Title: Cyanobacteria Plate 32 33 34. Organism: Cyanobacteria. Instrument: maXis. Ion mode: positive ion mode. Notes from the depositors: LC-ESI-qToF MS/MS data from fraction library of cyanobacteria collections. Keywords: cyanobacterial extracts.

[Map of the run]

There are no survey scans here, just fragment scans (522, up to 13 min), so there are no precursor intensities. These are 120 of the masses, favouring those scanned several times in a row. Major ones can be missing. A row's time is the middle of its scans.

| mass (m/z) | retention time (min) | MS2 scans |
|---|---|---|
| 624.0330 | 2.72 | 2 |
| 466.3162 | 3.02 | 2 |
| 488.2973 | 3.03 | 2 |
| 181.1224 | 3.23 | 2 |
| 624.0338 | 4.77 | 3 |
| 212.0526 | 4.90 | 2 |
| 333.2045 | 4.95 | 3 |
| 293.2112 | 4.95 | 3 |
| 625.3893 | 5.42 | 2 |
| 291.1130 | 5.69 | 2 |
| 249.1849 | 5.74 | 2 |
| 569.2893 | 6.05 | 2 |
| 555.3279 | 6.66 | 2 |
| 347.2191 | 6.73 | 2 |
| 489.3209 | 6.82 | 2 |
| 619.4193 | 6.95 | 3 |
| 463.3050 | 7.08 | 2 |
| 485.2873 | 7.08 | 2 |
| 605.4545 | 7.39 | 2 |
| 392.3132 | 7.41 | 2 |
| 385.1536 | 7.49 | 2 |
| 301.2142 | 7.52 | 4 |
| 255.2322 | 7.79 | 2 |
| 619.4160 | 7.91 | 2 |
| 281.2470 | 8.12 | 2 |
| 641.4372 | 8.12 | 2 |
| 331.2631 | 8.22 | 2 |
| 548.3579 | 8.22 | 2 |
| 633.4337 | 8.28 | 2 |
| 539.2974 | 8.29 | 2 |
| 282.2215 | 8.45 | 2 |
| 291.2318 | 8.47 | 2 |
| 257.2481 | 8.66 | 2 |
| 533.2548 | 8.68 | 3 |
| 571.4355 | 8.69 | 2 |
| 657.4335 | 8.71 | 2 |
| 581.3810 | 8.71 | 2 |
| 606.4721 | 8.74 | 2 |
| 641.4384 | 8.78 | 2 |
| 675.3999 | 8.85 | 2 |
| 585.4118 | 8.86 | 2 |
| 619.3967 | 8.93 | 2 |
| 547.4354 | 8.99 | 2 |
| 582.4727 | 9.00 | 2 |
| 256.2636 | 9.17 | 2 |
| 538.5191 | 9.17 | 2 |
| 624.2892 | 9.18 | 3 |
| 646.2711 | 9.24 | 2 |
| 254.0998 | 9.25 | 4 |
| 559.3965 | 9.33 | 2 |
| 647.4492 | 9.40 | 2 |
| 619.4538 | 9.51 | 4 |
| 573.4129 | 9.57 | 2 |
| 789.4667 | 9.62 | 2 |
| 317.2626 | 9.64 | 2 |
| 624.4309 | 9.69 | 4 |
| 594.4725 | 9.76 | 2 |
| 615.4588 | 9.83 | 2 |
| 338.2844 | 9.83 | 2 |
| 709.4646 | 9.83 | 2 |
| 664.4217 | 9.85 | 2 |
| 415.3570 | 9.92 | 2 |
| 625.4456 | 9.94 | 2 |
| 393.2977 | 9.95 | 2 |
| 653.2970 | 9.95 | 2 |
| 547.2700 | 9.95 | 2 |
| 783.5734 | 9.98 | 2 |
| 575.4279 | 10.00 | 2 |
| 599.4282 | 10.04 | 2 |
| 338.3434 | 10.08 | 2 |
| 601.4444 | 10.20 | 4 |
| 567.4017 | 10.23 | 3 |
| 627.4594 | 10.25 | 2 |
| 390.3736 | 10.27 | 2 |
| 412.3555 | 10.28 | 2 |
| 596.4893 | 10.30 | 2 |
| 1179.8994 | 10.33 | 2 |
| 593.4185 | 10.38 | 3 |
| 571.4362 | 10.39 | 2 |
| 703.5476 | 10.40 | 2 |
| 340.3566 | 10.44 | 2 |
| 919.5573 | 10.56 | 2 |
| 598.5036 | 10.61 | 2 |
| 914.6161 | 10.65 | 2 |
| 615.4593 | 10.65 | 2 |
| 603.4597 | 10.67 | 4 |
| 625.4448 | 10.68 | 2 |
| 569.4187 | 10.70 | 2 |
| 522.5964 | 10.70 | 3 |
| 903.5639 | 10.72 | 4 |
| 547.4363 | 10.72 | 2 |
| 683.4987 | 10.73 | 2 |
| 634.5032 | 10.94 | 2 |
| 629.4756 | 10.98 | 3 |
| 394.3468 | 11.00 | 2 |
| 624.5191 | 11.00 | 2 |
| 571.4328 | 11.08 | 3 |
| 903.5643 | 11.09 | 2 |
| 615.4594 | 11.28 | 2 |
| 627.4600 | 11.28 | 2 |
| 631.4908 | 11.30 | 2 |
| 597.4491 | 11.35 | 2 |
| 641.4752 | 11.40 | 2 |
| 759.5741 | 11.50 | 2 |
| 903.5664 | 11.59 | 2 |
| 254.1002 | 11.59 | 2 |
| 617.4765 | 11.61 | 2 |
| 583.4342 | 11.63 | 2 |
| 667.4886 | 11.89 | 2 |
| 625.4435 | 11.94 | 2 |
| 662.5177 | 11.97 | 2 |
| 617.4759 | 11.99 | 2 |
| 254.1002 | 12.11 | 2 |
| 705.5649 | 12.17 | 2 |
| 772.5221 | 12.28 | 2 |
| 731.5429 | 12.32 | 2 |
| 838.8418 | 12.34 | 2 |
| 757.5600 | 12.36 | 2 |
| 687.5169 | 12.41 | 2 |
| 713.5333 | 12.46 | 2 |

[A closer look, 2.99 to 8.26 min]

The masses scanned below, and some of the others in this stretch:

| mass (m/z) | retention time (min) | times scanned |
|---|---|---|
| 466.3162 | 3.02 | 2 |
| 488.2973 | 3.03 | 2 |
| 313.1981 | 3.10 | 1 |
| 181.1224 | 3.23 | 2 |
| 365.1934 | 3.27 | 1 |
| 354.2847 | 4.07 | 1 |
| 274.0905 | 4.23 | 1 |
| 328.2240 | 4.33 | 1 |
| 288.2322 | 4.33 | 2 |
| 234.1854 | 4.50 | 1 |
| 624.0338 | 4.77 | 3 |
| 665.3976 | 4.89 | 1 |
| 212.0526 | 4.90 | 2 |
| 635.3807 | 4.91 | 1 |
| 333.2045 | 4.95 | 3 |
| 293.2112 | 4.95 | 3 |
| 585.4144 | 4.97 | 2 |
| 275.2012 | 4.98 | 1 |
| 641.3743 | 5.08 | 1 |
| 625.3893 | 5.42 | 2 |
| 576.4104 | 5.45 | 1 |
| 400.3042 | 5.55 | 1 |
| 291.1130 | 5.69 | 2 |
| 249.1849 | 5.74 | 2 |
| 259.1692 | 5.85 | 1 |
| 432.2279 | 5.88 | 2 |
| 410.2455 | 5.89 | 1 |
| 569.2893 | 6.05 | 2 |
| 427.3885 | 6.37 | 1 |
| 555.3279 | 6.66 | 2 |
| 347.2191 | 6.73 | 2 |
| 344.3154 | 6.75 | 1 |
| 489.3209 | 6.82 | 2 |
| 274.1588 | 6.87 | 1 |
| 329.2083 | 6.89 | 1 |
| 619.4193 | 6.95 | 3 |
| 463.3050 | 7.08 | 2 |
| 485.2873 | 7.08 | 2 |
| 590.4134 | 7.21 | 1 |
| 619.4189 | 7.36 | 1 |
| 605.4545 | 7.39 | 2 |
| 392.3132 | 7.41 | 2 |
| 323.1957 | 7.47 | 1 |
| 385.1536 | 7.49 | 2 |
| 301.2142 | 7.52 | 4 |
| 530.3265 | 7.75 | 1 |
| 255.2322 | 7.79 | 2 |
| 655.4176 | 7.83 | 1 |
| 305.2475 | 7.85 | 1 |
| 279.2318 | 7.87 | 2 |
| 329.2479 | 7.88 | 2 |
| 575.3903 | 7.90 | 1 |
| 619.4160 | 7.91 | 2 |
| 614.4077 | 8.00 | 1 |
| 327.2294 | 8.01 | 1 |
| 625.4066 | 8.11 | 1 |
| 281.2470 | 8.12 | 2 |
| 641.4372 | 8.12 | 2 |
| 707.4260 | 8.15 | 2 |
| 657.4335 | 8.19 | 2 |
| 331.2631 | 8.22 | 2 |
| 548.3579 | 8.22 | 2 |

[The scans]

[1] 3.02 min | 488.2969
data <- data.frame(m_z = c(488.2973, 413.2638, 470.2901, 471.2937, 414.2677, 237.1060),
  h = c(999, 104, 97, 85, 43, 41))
Likely glycocholic acid, CC(CCC(=O)NCC(=O)O)C1CCC2C3C(O)CC4CC(O)CCC4(C)C3CC(O)C12C or a close isomer (C26H43NO6, [M+Na]+).
Possible structures for C26H43NO6 [M+Na]+ (probability):
- glycocholic acid, CC(CCC(=O)NCC(=O)O)C1CCC2C3C(O)CC4CC(O)CCC4(C)C3CC(O)C12C (38%)
- CC(CCC(=O)NCC(=O)O)C1CCC2C3CC(O)C4CC(O)CCC4(C)C3CC(O)C12C (11%)
- CC(CCC(=O)NCC(=O)O)C1CCC2C3(O)CCC4CC(O)CCC4(C)C3CC(O)C12C (5%)
- something else (46%)
Peak formulas, by exact mass:
- m/z 488.2973 C26H43NNaO6+ precursor
- m/z 471.2937 C26H42NNaO5+•
- m/z 470.2901 C26H41NNaO5+ loss of H2O
- m/z 413.2638 C24H38NaO4+ loss of C2H5NO2

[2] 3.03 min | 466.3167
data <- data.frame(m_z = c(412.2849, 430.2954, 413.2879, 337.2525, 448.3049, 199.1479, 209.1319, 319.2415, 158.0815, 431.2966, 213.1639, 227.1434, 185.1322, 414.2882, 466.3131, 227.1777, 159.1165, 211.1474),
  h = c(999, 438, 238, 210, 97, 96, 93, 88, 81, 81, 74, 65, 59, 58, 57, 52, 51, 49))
Elutes with scan 1, and the two masses fit one molecule, C26H43NO6, as [M+Na]+ there and [M+H]+ here. glycocholic acid, C26H43NO6, [M+H]+, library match (level 2). SMILES CC(CCC(=O)NCC(=O)O)C1CCC2C3C(O)CC4CC(O)CCC4(C)C3CC(O)C12C No standard was run, so an isomer is possible.
Peak formulas, by exact mass:
- m/z 466.3131 C26H44NO6+ precursor
- m/z 448.3049 C26H42NO5+ loss of H2O
- m/z 430.2954 C26H40NO4+ loss of 2 H2O
- m/z 412.2849 C26H38NO3+ loss of 3 H2O
- m/z 337.2525 C24H33O+
- m/z 319.2415 C24H31+
- m/z 227.1777 C17H23+
- m/z 227.1434 C16H19O+
- m/z 213.1639 C16H21+
- m/z 211.1474 C16H19+
- m/z 209.1319 C16H17+
- m/z 199.1479 C15H19+
- m/z 185.1322 C14H17+
- m/z 159.1165 C12H15+
- m/z 158.0815 C7H12NO3+

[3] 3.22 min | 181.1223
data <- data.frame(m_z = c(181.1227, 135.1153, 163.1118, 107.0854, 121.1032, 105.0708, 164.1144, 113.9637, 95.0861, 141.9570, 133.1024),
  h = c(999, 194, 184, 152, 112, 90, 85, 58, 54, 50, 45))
The ion is C11H17O2+. This scan alone may not settle the call.

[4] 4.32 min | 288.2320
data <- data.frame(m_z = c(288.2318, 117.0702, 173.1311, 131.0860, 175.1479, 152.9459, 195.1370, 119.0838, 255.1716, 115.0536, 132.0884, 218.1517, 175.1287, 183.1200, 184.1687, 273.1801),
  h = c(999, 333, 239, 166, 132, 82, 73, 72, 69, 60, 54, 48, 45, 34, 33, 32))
The ion is C19H30NO+. This scan alone may not settle the call.

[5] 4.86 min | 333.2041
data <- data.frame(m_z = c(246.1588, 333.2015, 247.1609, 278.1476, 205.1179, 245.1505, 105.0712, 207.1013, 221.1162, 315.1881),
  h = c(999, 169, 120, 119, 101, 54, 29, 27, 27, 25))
Best ion formula, uncertain: C18H30NaO4+. This scan alone may not settle the call.
Peak formulas, by exact mass:
- m/z 333.2015 C18H30NaO4+ precursor
- m/z 245.1505 C14H22NaO2+ loss of C4H8O2

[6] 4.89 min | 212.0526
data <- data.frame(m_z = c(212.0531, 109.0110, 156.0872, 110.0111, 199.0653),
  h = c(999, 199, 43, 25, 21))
The ion is C13H10NS+. This scan alone may not settle the call.
Peak formulas, by exact mass:
- m/z 212.0531 C13H10NS+ precursor
- m/z 109.0110 C6H5S+ loss of C7H5N

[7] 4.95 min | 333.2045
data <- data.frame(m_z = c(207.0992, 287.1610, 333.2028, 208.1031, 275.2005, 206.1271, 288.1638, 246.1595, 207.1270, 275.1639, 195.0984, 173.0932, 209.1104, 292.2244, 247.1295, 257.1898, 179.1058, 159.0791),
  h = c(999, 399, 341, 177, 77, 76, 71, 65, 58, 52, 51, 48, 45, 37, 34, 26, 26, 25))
Ion C18H30NaO4+, likely [M+Na]+ of C18H30O4; structure open.
Peak formulas, by exact mass:
- m/z 333.2028 C18H30NaO4+ precursor
- m/z 287.1610 C16H24NaO3+ loss of C2H6O
- m/z 275.2005 C18H27O2+
- m/z 207.0992 C10H16NaO3+ loss of C8H14O
- m/z 195.0984 C9H16NaO3+ loss of C9H14O
- m/z 173.0932 C10H14NaO+ loss of C8H16O3

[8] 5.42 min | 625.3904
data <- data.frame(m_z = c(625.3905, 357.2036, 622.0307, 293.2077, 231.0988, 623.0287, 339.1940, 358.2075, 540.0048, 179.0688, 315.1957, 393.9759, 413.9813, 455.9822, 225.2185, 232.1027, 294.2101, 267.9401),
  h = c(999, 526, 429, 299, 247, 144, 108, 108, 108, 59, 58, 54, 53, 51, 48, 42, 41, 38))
Best ion formula, uncertain: C34H57O10+. This spectrum alone may not be enough to confirm it. Much of the strong signal is not assigned to this ion.

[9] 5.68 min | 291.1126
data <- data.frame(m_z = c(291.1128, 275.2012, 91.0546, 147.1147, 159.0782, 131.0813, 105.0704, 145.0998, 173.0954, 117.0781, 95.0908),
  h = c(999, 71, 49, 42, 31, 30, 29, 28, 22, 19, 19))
Ion C15H21ClNaO2+, likely [M+Na]+ of C15H21ClO2; structure open. Another ion of the same compound would help confirm this.
Peak formulas, by exact mass:
- m/z 291.1128 C15H21ClNaO2+ precursor
- m/z 173.0954 C12H13O+
- m/z 159.0782 C9H12NaO+ loss of C6H9ClO
- m/z 105.0704 C8H9+ loss of C7H12ClNaO2
- m/z 91.0546 C7H7+

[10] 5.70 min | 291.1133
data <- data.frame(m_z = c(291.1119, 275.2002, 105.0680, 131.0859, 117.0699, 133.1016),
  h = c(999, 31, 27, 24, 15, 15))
Ion C15H21ClNaO2+, likely [M+Na]+ of C15H21ClO2; structure open. Another ion of the same compound would help confirm this.
Peak formulas, by exact mass:
- m/z 291.1119 C15H21ClNaO2+ precursor
- m/z 133.1016 C10H13+ loss of C5H8ClNaO2
- m/z 131.0859 C10H11+ loss of C5H10ClNaO2
- m/z 117.0699 C9H9+ loss of C6H12ClNaO2

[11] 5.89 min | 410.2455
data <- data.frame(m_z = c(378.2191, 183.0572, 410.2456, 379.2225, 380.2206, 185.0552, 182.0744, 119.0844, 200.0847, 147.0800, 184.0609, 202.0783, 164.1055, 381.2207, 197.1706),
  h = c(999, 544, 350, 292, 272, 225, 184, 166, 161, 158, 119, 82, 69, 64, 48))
Tentatively Malyngamide Y, CCCCCC(CC=CCCC(=O)NCC(=CCl)C1=CCCC(C)C1=O)OC or a related isomer (C23H36ClNO3, [M+H]+).
Possible structures for C23H36ClNO3 [M+H]+ (probability):
- Malyngamide Y, CCCCCC(CC=CCCC(=O)NCC(=CCl)C1=CCCC(C)C1=O)OC (39%)
- CCCCCC(CC=CCCC(=O)NCCC(=CCl)C1=CCCCC1=O)OC (in silico) (3%)
- something else (58%)
Peak formulas, by exact mass:
- m/z 410.2456 C23H37ClNO3+ precursor
- m/z 381.2207 C22H34ClO3+ loss of CH3N
- m/z 378.2191 C22H33ClNO2+ loss of CH4O
- m/z 200.0847 C10H15ClNO+
- m/z 183.0572 C10H12ClO+
- m/z 147.0800 C10H11O+
- m/z 119.0844 C9H11+

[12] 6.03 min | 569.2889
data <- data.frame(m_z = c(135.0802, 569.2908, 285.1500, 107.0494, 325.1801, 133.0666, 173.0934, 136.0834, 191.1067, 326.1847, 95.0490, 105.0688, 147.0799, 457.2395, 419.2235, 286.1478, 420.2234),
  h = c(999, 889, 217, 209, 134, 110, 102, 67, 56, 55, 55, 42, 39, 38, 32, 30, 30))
Tentatively CC(C)(c1ccc(O)cc1)c1ccc(OCC(O)COc2ccc(C(C)(C)c3ccc(OCC4CO4)cc3)cc2)cc1 or a related isomer (C36H40O6, [M+H]+). Likely class: Benzene and substituted derivatives.
Peak formulas, by exact mass:
- m/z 569.2908 C36H41O6+ precursor
- m/z 325.1801 C21H25O3+
- m/z 285.1500 C18H21O3+
- m/z 191.1067 C12H15O2+
- m/z 135.0802 C9H11O+
- m/z 107.0494 C7H7O+
- m/z 105.0688 C8H9+
- m/z 95.0490 C6H7O+

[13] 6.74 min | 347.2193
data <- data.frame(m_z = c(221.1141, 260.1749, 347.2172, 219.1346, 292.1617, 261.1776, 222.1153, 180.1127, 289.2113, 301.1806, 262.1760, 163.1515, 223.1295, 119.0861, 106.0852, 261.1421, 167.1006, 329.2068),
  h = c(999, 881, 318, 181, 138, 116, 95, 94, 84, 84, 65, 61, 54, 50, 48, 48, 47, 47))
Fragments with one fitting formula: 119.0861 C9H11+. Tentative formulas, best first: C19H32NaO4+, score 0.08. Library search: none.

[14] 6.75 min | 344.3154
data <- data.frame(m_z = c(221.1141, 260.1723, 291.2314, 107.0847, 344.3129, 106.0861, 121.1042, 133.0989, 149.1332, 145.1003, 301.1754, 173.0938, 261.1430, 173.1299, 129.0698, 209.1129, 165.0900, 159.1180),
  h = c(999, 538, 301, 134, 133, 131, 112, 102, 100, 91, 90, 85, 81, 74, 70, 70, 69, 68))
The ion is C20H42NO3+. This scan alone may not settle the call. Much of the strong signal is not assigned to this ion.

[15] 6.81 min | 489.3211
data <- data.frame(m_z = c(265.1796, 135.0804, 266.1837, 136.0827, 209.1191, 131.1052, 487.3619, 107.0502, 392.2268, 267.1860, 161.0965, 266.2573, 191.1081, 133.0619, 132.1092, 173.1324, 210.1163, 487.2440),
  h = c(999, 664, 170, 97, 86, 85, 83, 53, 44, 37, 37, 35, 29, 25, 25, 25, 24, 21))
Best ion formula, uncertain: C29H45O6+. This scan alone may not settle the call.
Possible structures for C29H44O6 [M+H]+ (probability):
- CCCCOCC(O)COc1ccc(C(C)(C)c2ccc(OCC(O)COCCCC)cc2)cc1 (10%)
- Cortisol octanoate, CCCCCCCC(=O)OCC(=O)C1(O)CCC2C3CCC4=CC(=O)CCC4(C)C3C(O)CC21C (4%)
- CCCOCCOCCOc1ccc(C(C)(C)c2ccc(OCCOCCOCCC)cc2)cc1 (3%)
- something else (83%)
Peak formulas, by exact mass:
- m/z 265.1796 C16H25O3+
- m/z 135.0804 C9H11O+
- m/z 107.0502 C7H7O+

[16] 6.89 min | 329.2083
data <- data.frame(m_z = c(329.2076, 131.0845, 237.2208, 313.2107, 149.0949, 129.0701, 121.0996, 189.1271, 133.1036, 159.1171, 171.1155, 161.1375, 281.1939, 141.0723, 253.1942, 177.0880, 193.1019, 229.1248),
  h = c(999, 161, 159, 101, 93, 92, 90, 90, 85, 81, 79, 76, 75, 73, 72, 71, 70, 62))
Best ion formula, uncertain: C19H30NaO3+.
Possible structures for C19H30O3 [M+Na]+ (probability):
- CC12CC(O)C3C(CCC4CC(O)CCC43C)C1CCC2=O (25%)
- something else (75%)
Peak formulas, by exact mass:
- m/z 329.2076 C19H30NaO3+ precursor
- m/z 237.2208 C16H29O+ loss of C3HNaO2
- m/z 189.1271 C13H17O+ loss of C6H13NaO2
- m/z 177.0880 C9H14NaO2+ loss of C10H16O
- m/z 171.1155 C13H15+
- m/z 159.1171 C12H15+ loss of C7H15NaO3
- m/z 149.0949 C10H13O+ loss of C9H17NaO2
- m/z 131.0845 C10H11+ loss of C9H19NaO3
- m/z 129.0701 C10H9+

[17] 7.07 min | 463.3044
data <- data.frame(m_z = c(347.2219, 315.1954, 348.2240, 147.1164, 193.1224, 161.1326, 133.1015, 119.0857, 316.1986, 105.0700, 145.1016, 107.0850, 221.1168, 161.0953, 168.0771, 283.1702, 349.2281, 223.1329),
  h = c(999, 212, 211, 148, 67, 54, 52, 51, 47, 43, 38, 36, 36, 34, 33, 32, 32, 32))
Fragments with one fitting formula: 161.1326 C12H17+, 147.1164 C11H15+, 133.1015 C10H13+, 119.0857 C9H11+. Formula: undetermined. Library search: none.

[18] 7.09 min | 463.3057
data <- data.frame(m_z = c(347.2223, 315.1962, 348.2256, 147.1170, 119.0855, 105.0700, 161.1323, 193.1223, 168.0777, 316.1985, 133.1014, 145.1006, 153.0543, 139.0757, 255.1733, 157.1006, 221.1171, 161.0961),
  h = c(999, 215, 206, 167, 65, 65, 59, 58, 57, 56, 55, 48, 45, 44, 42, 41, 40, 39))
Tentative formulas, best first: C27H43O6+, score 0.57. If C27H43O6+: assigned ions: 347.2223 C21H31O4+, 315.1962 C20H27O3+, 255.1733 C18H23O+, 193.1223 C12H17O2+, 161.1323 C12H17+, 157.1006 C12H13+, 153.0543 C8H9O3+, 147.1170 C11H15+, 145.1006 C11H13+, 139.0757 C8H11O2+, 133.1014 C10H13+, 119.0855 C9H11+, 105.0700 C8H9+. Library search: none.

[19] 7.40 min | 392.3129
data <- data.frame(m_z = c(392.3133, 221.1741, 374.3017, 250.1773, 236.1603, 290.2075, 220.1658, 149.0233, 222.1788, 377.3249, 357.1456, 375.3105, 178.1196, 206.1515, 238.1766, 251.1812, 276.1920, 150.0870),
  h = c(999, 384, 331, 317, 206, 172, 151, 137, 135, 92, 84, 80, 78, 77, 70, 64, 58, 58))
Mass differences fit H2O to 374.3017. Tentative formulas, best first: C19H42N3O5+, score 0.76. The first would be C19H41N3O5 as [M+H]+. If C19H42N3O5+: assigned ions: 374.3017 C19H40N3O4+, 290.2075 C13H28N3O4+, 276.1920 C12H26N3O4+, 238.1766 C9H24N3O4+, 236.1603 C9H22N3O4+, 221.1741 C11H25O4+, 220.1658 C9H22N3O3+, 150.0870 C4H12N3O3+, 149.0233 C8H5O3+. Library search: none.

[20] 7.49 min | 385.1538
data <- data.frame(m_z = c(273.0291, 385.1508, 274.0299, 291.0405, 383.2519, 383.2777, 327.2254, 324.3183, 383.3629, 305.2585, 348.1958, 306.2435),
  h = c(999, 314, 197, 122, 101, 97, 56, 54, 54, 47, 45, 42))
[M+Na]+ of C20H27O4P, probably 2-Ethylhexyl diphenyl phosphate, CCCCC(CC)COP(=O)(Oc1ccccc1)Oc1ccccc1. Likely class: Organic phosphoric acids and derivatives. Another ion of the same compound would help confirm this.
Peak formulas, by exact mass:
- m/z 385.1508 C20H27NaO4P+ precursor
- m/z 273.0291 C12H11NaO4P+ loss of C8H16

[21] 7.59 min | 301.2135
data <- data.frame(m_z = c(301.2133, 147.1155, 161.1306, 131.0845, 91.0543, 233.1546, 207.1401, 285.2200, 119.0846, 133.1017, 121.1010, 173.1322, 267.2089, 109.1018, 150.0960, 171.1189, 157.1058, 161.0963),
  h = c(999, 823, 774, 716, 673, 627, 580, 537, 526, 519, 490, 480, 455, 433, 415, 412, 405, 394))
Best ion formula, uncertain: C18H30NaO2+.
Peak formulas, by exact mass:
- m/z 301.2133 C18H30NaO2+ precursor
- m/z 173.1322 C13H17+
- m/z 161.0963 C11H13O+
- m/z 133.1017 C10H13+ loss of C8H17NaO2
- m/z 131.0845 C10H11+
- m/z 121.1010 C9H13+ loss of C9H17NaO2
- m/z 119.0846 C9H11+ loss of C9H19NaO2
- m/z 109.1018 C8H13+ loss of C10H17NaO2
- m/z 91.0543 C7H7+

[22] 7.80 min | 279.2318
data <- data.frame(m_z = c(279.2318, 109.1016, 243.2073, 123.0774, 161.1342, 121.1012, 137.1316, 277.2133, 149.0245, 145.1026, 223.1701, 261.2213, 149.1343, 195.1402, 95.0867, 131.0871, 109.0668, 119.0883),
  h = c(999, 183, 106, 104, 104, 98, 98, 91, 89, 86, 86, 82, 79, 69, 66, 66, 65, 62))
The ion is C18H31O2+.

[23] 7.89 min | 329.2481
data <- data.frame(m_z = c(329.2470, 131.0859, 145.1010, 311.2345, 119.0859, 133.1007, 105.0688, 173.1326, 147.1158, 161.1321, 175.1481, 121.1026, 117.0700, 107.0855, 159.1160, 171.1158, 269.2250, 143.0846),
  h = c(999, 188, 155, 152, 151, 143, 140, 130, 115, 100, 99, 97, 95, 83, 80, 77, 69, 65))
The ion is C22H33O2+.
Peak formulas, by exact mass:
- m/z 329.2470 C22H33O2+ precursor
- m/z 269.2250 C20H29+ loss of C2H4O2
- m/z 175.1481 C13H19+ loss of C9H14O2
- m/z 173.1326 C13H17+ loss of C9H16O2
- m/z 171.1158 C13H15+ loss of C9H18O2
- m/z 161.1321 C12H17+ loss of C10H16O2
- m/z 159.1160 C12H15+ loss of C10H18O2
- m/z 147.1158 C11H15+ loss of C11H18O2
- m/z 145.1010 C11H13+ loss of C11H20O2
- m/z 143.0846 C11H11+ loss of C11H22O2
- m/z 133.1007 C10H13+ loss of C12H20O2
- m/z 131.0859 C10H11+ loss of C12H22O2
- m/z 119.0859 C9H11+
- m/z 117.0700 C9H9+
- m/z 107.0855 C8H11+
- m/z 105.0688 C8H9+

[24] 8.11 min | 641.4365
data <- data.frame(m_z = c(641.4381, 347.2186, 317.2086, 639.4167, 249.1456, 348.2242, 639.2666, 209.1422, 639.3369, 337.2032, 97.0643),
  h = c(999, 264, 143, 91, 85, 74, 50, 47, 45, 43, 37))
Best ion formula, uncertain: C33H58N6NaO5+. Likely class: Organonitrogen compounds.
Possible structures for C33H58N6O5 [M+Na]+ (probability):
- COc1nc(N(C)C)nc(CCCCCCCCCCO)c1ON(C)c1nc(C)c(O)c(CCCCCCCCCCO)n1 (9%)
- Cc1nc(N(C)Oc2c(CO)nc(N(C)C)nc2CCCCCCCCCCO)nc(CCCCCCCCCCO)c1O (5%)
- something else (86%)
Peak formulas, by exact mass:
- m/z 641.4381 C33H58N6NaO5+ precursor
- m/z 337.2032 C20H25N4O+
- m/z 209.1422 C12H19NO2+•
- m/z 97.0643 C6H9O+

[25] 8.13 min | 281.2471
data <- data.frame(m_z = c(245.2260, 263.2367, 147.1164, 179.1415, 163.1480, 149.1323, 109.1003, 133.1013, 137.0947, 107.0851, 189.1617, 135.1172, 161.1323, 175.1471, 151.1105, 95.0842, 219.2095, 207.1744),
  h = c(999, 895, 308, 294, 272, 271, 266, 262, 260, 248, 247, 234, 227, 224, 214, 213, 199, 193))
Ion C18H33O2+, likely [M+H]+ of C18H32O2; structure open.
Peak formulas, by exact mass:
- m/z 263.2367 C18H31O+ loss of H2O
- m/z 245.2260 C18H29+ loss of 2 H2O
- m/z 219.2095 C16H27+ loss of C2H6O2
- m/z 207.1744 C14H23O+ loss of C4H10O
- m/z 163.1480 C12H19+ loss of C6H14O2
- m/z 149.1323 C11H17+ loss of C7H16O2
- m/z 147.1164 C11H15+
- m/z 135.1172 C10H15+ loss of C8H18O2
- m/z 133.1013 C10H13+
- m/z 109.1003 C8H13+ loss of C10H20O2
- m/z 107.0851 C8H11+ loss of C10H22O2

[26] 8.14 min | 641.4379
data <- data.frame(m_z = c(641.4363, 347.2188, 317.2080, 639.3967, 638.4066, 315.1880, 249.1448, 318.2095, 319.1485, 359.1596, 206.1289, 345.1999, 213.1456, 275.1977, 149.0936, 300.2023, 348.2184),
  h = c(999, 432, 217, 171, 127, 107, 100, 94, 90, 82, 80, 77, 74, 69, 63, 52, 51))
Best ion formula, uncertain: C33H58N6NaO5+.
Peak formulas, by exact mass:
- m/z 641.4363 C33H58N6NaO5+ precursor
- m/z 345.1999 C15H26N6NaO2+
- m/z 315.1880 C13H28N2NaO5+
- m/z 206.1289 C11H16N3O+
- m/z 149.0936 C8H14NaO+

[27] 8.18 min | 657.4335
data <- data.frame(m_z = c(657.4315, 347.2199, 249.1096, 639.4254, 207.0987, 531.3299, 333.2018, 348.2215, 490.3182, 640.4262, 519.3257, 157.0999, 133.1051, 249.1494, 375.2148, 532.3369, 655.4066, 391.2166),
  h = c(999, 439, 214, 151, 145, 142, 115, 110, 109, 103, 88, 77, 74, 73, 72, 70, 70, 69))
Formula: undetermined. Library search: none.

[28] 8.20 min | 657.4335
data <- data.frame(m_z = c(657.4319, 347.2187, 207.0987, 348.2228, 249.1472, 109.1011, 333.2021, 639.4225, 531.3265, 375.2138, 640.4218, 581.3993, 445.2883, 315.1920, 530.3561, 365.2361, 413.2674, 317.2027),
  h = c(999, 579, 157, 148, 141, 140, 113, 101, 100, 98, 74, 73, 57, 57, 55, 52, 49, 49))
Mass differences fit H2O to 639.4225. Fragments with one fitting formula: 109.1011 C8H13+. Formula: undetermined. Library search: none.

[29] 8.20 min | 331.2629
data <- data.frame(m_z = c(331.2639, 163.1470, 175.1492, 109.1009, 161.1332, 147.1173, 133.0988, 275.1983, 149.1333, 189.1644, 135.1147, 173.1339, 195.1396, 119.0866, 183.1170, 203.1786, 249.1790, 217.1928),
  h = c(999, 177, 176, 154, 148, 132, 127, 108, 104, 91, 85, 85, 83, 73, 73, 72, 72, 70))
Tentatively the lipid FA 22:5 (C22H34O2, [M+H]+).

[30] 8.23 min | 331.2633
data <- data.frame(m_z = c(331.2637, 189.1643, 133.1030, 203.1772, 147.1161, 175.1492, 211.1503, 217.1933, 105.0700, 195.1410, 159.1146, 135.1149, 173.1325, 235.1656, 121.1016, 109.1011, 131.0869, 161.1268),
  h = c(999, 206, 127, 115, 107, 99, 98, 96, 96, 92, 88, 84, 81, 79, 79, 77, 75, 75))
The ion is C22H35O2+. This scan alone may not settle the call.

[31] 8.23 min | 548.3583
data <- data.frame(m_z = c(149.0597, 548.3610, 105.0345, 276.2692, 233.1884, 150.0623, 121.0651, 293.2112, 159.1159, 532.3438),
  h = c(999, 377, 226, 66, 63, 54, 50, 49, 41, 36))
Ion C31H50NO7+, likely [M+NH4]+ of C31H46O7; structure open. Likely class: Benzene and substituted derivatives.
Possible structures for C31H46O7 [M+NH4]+ (probability):
- CC(C)(C)CC(C)(C)c1ccc(OCCOCCOCCOCCOCCOC(=O)c2ccccc2)cc1 (in silico) (16%)
- CCCCCCCCc1ccc(OCCOCCOCCOCCOCCOC(=O)c2ccccc2)cc1 (14%)
- something else (70%)
Peak formulas, by exact mass:
- m/z 548.3610 C31H50NO7+ precursor
- m/z 293.2112 C18H29O3+
- m/z 276.2692 C19H34N+
- m/z 233.1884 C16H25O+
- m/z 159.1159 C12H15+
- m/z 149.0597 C9H9O2+
- m/z 121.0651 C8H9O+
- m/z 105.0345 C7H5O+

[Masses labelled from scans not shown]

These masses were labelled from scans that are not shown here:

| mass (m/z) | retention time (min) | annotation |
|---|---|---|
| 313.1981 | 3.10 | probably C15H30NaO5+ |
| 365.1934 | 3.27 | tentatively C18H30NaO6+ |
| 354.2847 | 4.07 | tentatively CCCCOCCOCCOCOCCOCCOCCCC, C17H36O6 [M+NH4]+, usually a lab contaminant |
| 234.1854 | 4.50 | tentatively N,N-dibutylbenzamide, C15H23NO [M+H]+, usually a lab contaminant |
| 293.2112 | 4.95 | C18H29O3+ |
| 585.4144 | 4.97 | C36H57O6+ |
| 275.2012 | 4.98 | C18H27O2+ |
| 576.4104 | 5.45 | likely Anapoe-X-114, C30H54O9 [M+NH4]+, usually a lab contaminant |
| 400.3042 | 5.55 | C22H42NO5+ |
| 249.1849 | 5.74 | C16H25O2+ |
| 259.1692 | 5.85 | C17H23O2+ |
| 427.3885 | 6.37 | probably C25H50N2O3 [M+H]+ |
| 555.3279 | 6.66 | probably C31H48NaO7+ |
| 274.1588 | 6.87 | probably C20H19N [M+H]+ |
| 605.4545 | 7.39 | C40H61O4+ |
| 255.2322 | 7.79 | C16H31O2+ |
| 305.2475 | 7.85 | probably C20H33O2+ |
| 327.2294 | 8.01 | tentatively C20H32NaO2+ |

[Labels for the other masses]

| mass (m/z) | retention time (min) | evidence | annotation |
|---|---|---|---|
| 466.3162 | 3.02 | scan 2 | putatively glycocholic acid, C26H43NO6 [M+H]+ |
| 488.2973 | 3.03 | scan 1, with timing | probably [M+Na]+ of the molecule that gives 466.3162 (putatively glycocholic acid) |
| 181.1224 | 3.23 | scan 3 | probably C11H17O2+ |
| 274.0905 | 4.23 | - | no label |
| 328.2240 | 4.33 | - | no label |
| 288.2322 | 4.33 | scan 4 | probably C19H30NO+ |
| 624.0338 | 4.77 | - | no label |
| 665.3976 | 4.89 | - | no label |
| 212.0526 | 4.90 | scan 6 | probably C13H10NS+ |
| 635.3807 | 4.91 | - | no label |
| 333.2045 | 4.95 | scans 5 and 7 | probably C18H30O4 [M+Na]+ |
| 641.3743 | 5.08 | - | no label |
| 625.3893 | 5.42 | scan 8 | tentatively C34H57O10+ (the spectrum may be mixed) |
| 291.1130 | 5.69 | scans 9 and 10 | probably C15H21ClO2 [M+Na]+ |
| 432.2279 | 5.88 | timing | probably [M+Na]+ of the molecule that gives 410.2455 (tentatively Malyngamide Y or an isomer) |
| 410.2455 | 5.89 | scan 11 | tentatively Malyngamide Y or an isomer, C23H36ClNO3 [M+H]+ |
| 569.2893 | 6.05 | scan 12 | tentatively CC(C)(c1ccc(O)cc1)c1ccc(OCC(O)COc2ccc(C(C)(C)c3ccc(OCC4CO4)cc3)cc2)cc1 or an isomer, C36H40O6 [M+H]+, usually a lab contaminant |
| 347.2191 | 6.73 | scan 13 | no label |
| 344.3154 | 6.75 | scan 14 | probably C20H42NO3+ (the spectrum may be mixed) |
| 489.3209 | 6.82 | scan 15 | tentatively C29H45O6+ |
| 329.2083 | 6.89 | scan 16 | tentatively C19H30NaO3+ |
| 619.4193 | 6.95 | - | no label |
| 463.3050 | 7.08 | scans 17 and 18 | no label |
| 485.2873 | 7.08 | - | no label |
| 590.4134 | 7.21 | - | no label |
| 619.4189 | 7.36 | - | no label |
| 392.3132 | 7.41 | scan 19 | no label |
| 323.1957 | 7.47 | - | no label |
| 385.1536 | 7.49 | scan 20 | likely 2-Ethylhexyl diphenyl phosphate, C20H27O4P [M+Na]+, usually a lab contaminant |
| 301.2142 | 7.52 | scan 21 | tentatively C18H30NaO2+ |
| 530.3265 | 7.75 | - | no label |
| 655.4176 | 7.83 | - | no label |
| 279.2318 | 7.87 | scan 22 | probably C18H31O2+ |
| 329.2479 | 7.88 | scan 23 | C22H33O2+ |
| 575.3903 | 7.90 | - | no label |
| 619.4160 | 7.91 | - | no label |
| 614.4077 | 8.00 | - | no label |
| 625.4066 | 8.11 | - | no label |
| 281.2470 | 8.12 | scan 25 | probably C18H32O2 [M+H]+ |
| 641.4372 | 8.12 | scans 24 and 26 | tentatively C33H58N6NaO5+ |
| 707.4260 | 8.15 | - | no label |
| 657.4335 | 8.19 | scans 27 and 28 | no label |
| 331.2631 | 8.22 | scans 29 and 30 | tentatively FA 22:5, C22H34O2 [M+H]+ |
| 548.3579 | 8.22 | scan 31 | probably C31H46O7 [M+NH4]+ |

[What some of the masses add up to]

- At 3.02 min, 2 masses probably come from one molecule, putatively glycocholic acid (C26H43NO6): 466.3162 [M+H]+ and 488.2973 [M+Na]+.
- At 5.89 min, 2 masses probably come from one molecule, tentatively Malyngamide Y or an isomer (C23H36ClNO3): 410.2455 [M+H]+ and 432.2279 [M+Na]+.